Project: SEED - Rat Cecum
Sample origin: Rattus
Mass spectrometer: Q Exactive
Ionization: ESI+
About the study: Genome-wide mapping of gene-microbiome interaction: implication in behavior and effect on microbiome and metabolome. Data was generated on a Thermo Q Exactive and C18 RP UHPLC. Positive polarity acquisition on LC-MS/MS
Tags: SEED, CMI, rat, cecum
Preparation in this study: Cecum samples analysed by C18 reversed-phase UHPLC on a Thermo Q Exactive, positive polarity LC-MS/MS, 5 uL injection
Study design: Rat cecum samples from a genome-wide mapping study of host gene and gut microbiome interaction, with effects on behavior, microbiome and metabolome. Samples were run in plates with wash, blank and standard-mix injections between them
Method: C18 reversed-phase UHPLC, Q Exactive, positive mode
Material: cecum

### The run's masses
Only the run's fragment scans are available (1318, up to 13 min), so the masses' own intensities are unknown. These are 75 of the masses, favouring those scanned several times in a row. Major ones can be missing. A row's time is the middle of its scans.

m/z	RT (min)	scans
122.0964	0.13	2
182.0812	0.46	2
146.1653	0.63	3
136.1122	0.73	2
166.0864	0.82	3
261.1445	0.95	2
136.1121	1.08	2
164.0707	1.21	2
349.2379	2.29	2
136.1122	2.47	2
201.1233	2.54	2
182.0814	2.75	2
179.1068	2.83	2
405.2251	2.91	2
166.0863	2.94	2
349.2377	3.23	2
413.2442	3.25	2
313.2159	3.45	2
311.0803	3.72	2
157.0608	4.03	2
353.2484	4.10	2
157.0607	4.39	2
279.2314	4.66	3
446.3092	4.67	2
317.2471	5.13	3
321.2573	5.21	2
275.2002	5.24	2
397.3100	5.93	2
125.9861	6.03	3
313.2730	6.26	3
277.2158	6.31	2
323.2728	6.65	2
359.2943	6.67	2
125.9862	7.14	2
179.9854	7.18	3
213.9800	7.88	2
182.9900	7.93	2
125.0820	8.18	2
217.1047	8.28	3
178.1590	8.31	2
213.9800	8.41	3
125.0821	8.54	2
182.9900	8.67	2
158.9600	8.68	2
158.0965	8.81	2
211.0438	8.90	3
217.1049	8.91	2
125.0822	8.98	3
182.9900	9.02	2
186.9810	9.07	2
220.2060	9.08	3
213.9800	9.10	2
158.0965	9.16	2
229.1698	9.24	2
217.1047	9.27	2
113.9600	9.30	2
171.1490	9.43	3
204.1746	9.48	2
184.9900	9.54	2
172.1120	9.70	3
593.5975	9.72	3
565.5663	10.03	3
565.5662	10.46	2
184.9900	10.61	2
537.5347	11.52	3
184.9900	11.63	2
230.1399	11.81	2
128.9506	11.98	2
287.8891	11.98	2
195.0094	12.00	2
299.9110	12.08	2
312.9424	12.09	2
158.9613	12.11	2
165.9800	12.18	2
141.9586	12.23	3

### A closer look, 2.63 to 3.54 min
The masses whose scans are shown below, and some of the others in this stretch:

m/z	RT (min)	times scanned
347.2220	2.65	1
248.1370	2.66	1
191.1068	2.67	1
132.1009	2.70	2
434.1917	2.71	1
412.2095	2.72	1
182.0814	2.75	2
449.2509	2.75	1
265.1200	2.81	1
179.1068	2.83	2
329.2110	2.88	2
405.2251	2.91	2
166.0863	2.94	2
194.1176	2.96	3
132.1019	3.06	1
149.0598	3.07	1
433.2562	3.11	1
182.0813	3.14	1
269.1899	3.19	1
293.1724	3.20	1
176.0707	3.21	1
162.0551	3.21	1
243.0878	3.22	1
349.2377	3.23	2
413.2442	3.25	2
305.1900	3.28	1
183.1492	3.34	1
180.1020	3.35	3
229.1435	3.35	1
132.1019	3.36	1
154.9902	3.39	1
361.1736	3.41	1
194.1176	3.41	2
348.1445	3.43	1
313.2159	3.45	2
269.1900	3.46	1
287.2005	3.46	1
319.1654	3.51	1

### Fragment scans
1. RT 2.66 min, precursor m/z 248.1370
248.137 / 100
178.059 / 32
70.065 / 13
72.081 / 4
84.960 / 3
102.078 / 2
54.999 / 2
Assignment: Likely formula C11H19N3O2 ([M+Na]+, ion C11H19N3NaO2+). Another ion of the same compound would help confirm this.
Peak assignments:
70.065 C4H8N+ (loss of C7H11N2NaO2)
72.081 C4H10N+ (loss of C7H9N2NaO2)
178.059 C6H9N3NaO2+ (loss of C5H10)
248.137 precursor

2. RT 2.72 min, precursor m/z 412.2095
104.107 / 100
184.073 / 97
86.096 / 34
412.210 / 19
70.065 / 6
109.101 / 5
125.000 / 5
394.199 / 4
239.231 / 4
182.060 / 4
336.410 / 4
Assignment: Tentatively the lipid LPC 9:1;O (C17H34NO8P, [M+H]+).
Peak assignments:
70.065 C4H8N+
86.096 C5H12N+
104.107 C5H14NO+
109.101 C8H13+
125.000 C2H6O4P+
182.060 C12H8NO+
184.073 C5H15NO4P+
394.199 C17H33NO7P+ (loss of H2O)
412.210 precursor

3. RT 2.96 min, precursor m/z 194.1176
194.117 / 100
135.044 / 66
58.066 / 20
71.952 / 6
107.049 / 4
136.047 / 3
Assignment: [M]+ of C11H16NO2; best candidate, uncertain: (4-carboxyphenyl)methyl-trimethylazanium, C[N+](C)(C)Cc1ccc(C(=O)O)cc1.
Chance of each structure for C11H16NO2 [M]+:
(4-carboxyphenyl)methyl-trimethylazanium, C[N+](C)(C)Cc1ccc(C(=O)O)cc1 (57%)
(3-carboxyphenyl)methyl-trimethylazanium, C[N+](C)(C)Cc1cccc(C(=O)O)c1 (6%)
none of these (37%)
Peak assignments:
58.066 C3H8N+ (loss of C8H8O2)
107.049 C7H7O+ (loss of C4H9NO)
135.044 C8H7O2+ (loss of C3H9N)
194.117 precursor

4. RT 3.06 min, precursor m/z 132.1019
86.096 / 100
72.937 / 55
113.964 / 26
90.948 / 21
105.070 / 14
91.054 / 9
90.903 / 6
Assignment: Likely formula C6H13NO2 ([M+H]+, ion C6H14NO2+). Much of the strong signal is not assigned to this ion.

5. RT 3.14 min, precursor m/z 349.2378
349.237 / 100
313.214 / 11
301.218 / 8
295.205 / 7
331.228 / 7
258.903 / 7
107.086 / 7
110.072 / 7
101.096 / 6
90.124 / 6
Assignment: The ion is C21H33O4+. Likely class: Steroids and steroid derivatives.
Peak assignments:
101.096 C6H13O+
107.086 C8H11+
295.205 C21H27O+ (loss of 3 H2O)
301.218 C20H29O2+ (loss of CH4O2)
331.228 C21H31O3+ (loss of H2O)
349.237 precursor

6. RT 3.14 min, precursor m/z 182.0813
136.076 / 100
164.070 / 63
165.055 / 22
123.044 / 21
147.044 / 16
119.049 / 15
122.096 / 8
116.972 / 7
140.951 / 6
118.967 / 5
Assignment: Likely Tyrosine, NC(Cc1ccc(O)cc1)C(=O)O (C9H11NO3, [M+H]+).
Chance of each structure for C9H11NO3 [M+H]+:
Tyrosine, NC(Cc1ccc(O)cc1)C(=O)O (87%)
none of these (13%)
Peak assignments:
119.049 C8H7O+ (loss of CH5NO2)
123.044 C7H7O2+ (loss of C2H5NO)
136.076 C8H10NO+ tyrosine immonium
147.044 C9H7O2+ (loss of H2O + NH3)
164.070 C9H10NO2+ (loss of H2O)
165.055 C9H9O3+ (loss of NH3)

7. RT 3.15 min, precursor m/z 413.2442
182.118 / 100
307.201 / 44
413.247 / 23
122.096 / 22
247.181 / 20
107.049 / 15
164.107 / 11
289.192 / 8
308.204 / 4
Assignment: Ion formula probably C24H33N2O4+.
Peak assignments:
107.049 C7H7O+
122.096 C8H12N+
164.107 C10H14NO+
182.118 C10H16NO2+
247.181 C15H23N2O+ (loss of C9H10O3)
289.192 C17H25N2O2+ (loss of C7H8O2)
307.201 C17H27N2O3+ (loss of C7H6O)
413.247 precursor

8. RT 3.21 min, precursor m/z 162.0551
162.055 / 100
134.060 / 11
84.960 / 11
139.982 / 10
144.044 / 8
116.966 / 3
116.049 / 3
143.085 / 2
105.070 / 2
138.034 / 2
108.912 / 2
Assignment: Ion formula probably C9H8NO2+.

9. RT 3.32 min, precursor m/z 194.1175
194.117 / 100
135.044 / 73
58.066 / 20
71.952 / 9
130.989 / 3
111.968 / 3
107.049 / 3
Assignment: [M]+ of C11H16NO2; best candidate, uncertain: (4-carboxyphenyl)methyl-trimethylazanium, C[N+](C)(C)Cc1ccc(C(=O)O)cc1.
Chance of each structure for C11H16NO2 [M]+:
(4-carboxyphenyl)methyl-trimethylazanium, C[N+](C)(C)Cc1ccc(C(=O)O)cc1 (57%)
(3-carboxyphenyl)methyl-trimethylazanium, C[N+](C)(C)Cc1cccc(C(=O)O)c1 (6%)
none of these (37%)
Peak assignments:
58.066 C3H8N+ (loss of C8H8O2)
107.049 C7H7O+ (loss of C4H9NO)
135.044 C8H7O2+ (loss of C3H9N)
194.117 precursor

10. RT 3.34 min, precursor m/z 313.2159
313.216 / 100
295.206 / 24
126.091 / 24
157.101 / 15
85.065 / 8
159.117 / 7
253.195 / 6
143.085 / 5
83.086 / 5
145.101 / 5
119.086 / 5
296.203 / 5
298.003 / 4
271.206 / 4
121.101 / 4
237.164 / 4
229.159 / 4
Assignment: [M+H]+ of C21H28O2; a weak lead is dydrogesterone, CC(=O)C1CCC2C3C=CC4=CC(=O)CCC4(C)C3CCC12C or something close to it.
Chance of each structure:
dydrogesterone, CC(=O)C1CCC2C3C=CC4=CC(=O)CCC4(C)C3CCC12C as [M+H]+ (37%)
6beta-hydroxyprogesterone, CC(=O)C1CCC2C3CC(O)C4=CC(=O)CCC4(C)C3CCC12C as [M+H-H2O]+ (14%)
7-Ketopregnenolone, CC(=O)C1CCC2C3C(=O)C=C4CC(O)CCC4(C)C3CCC12C as [M+H-H2O]+ (11%)
none of these (38%)
Peak assignments:
83.086 C6H11+
85.065 C5H9O+
119.086 C9H11+ (loss of C12H18O2)
121.101 C9H13+ (loss of C12H16O2)
143.085 C11H11+ (loss of C10H18O2)
145.101 C11H13+ (loss of C10H16O2)
157.101 C12H13+ (loss of C9H16O2)
159.117 C12H15+ (loss of C9H14O2)
229.159 C16H21O+ (loss of C5H8O)
237.164 C18H21+ (loss of C3H8O2)
253.195 C19H25+ (loss of C2H4O2)
271.206 C19H27O+ (loss of C2H2O)
295.206 C21H27O+ (loss of H2O)
313.216 precursor

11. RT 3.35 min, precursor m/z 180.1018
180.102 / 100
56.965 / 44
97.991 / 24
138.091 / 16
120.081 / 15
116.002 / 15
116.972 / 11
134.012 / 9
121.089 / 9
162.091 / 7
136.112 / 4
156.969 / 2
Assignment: The ion is C10H14NO2+.

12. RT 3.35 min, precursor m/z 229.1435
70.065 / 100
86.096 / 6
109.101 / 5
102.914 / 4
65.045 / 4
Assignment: Low-mass fragments fit 86.096 C5H12N+, 70.065 C4H8N+. Often a marker: 70.065 (proline immonium); isomers are possible. Candidate ion formulas, none certain: C13H17N4+ 0.12. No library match.

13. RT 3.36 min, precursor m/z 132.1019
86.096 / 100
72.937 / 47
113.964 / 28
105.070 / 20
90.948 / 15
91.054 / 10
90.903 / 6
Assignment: Likely formula C6H13NO2 ([M+H]+, ion C6H14NO2+). Much of the strong signal is not assigned to this ion.

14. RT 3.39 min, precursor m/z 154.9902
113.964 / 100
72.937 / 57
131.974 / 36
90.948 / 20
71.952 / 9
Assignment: Likely inorganic or metal-containing ion.

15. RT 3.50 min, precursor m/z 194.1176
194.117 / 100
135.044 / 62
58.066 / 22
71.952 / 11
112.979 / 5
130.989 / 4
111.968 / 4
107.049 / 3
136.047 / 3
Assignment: Likely formula C11H16NO2 ([M]+, ion C11H16NO2+).
Chance of each structure for C11H16NO2 [M]+:
(4-carboxyphenyl)methyl-trimethylazanium, C[N+](C)(C)Cc1ccc(C(=O)O)cc1 (48%)
(3-carboxyphenyl)methyl-trimethylazanium, C[N+](C)(C)Cc1cccc(C(=O)O)c1 (3%)
none of these (49%)
Peak assignments:
58.066 C3H8N+ (loss of C8H8O2)
107.049 C7H7O+ (loss of C4H9NO)
135.044 C8H7O2+ (loss of C3H9N)
194.117 precursor

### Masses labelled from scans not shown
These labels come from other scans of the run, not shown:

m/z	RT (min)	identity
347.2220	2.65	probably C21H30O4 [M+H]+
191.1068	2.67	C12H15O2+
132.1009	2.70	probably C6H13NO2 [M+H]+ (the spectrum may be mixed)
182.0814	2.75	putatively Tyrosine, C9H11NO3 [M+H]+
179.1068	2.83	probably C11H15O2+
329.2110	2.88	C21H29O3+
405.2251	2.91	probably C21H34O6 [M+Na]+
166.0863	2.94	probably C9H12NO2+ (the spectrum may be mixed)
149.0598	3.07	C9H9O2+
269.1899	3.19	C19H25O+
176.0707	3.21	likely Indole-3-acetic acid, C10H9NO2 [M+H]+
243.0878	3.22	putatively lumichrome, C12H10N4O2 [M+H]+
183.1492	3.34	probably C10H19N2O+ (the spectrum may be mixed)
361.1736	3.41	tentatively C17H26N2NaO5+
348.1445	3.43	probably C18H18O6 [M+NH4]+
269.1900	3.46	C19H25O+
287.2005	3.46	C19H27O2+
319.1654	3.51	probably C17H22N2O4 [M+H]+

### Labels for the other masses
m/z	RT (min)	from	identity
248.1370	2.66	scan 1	probably C11H19N3O2 [M+Na]+
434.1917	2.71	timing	probably [M+Na]+ of the molecule that gives 412.2095 (tentatively LPC 9:1;O)
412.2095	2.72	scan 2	tentatively LPC 9:1;O, C17H34NO8P [M+H]+
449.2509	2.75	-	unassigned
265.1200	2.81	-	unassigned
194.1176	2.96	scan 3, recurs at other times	tentatively (4-carboxyphenyl)methyl-trimethylazanium, C11H16NO2 [M]+, usually a lab contaminant (perhaps background, or a peak's tail)
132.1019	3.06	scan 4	probably C6H13NO2 [M+H]+ (the spectrum may be mixed)
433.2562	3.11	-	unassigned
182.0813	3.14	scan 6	likely Tyrosine, C9H11NO3 [M+H]+
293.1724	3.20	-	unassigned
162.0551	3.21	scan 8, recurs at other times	tentatively C9H8NO2+ (perhaps background, or a peak's tail)
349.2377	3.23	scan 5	C21H33O4+
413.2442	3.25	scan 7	tentatively C24H33N2O4+
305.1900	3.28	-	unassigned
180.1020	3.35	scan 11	probably C10H14NO2+
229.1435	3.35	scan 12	unassigned
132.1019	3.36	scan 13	probably C6H13NO2 [M+H]+ (the spectrum may be mixed)
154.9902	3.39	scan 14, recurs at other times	probably an inorganic or metal-containing ion (perhaps background, or a peak's tail)
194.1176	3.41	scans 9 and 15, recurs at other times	tentatively (4-carboxyphenyl)methyl-trimethylazanium, C11H16NO2 [M]+, usually a lab contaminant (perhaps background, or a peak's tail)
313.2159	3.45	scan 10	tentatively dydrogesterone or an isomer, C21H28O2 [M+H]+

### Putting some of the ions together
- At 2.72 min, 2 masses probably come from one molecule, tentatively LPC 9:1;O (C17H34NO8P): 412.2095 [M+H]+ and 434.1917 [M+Na]+.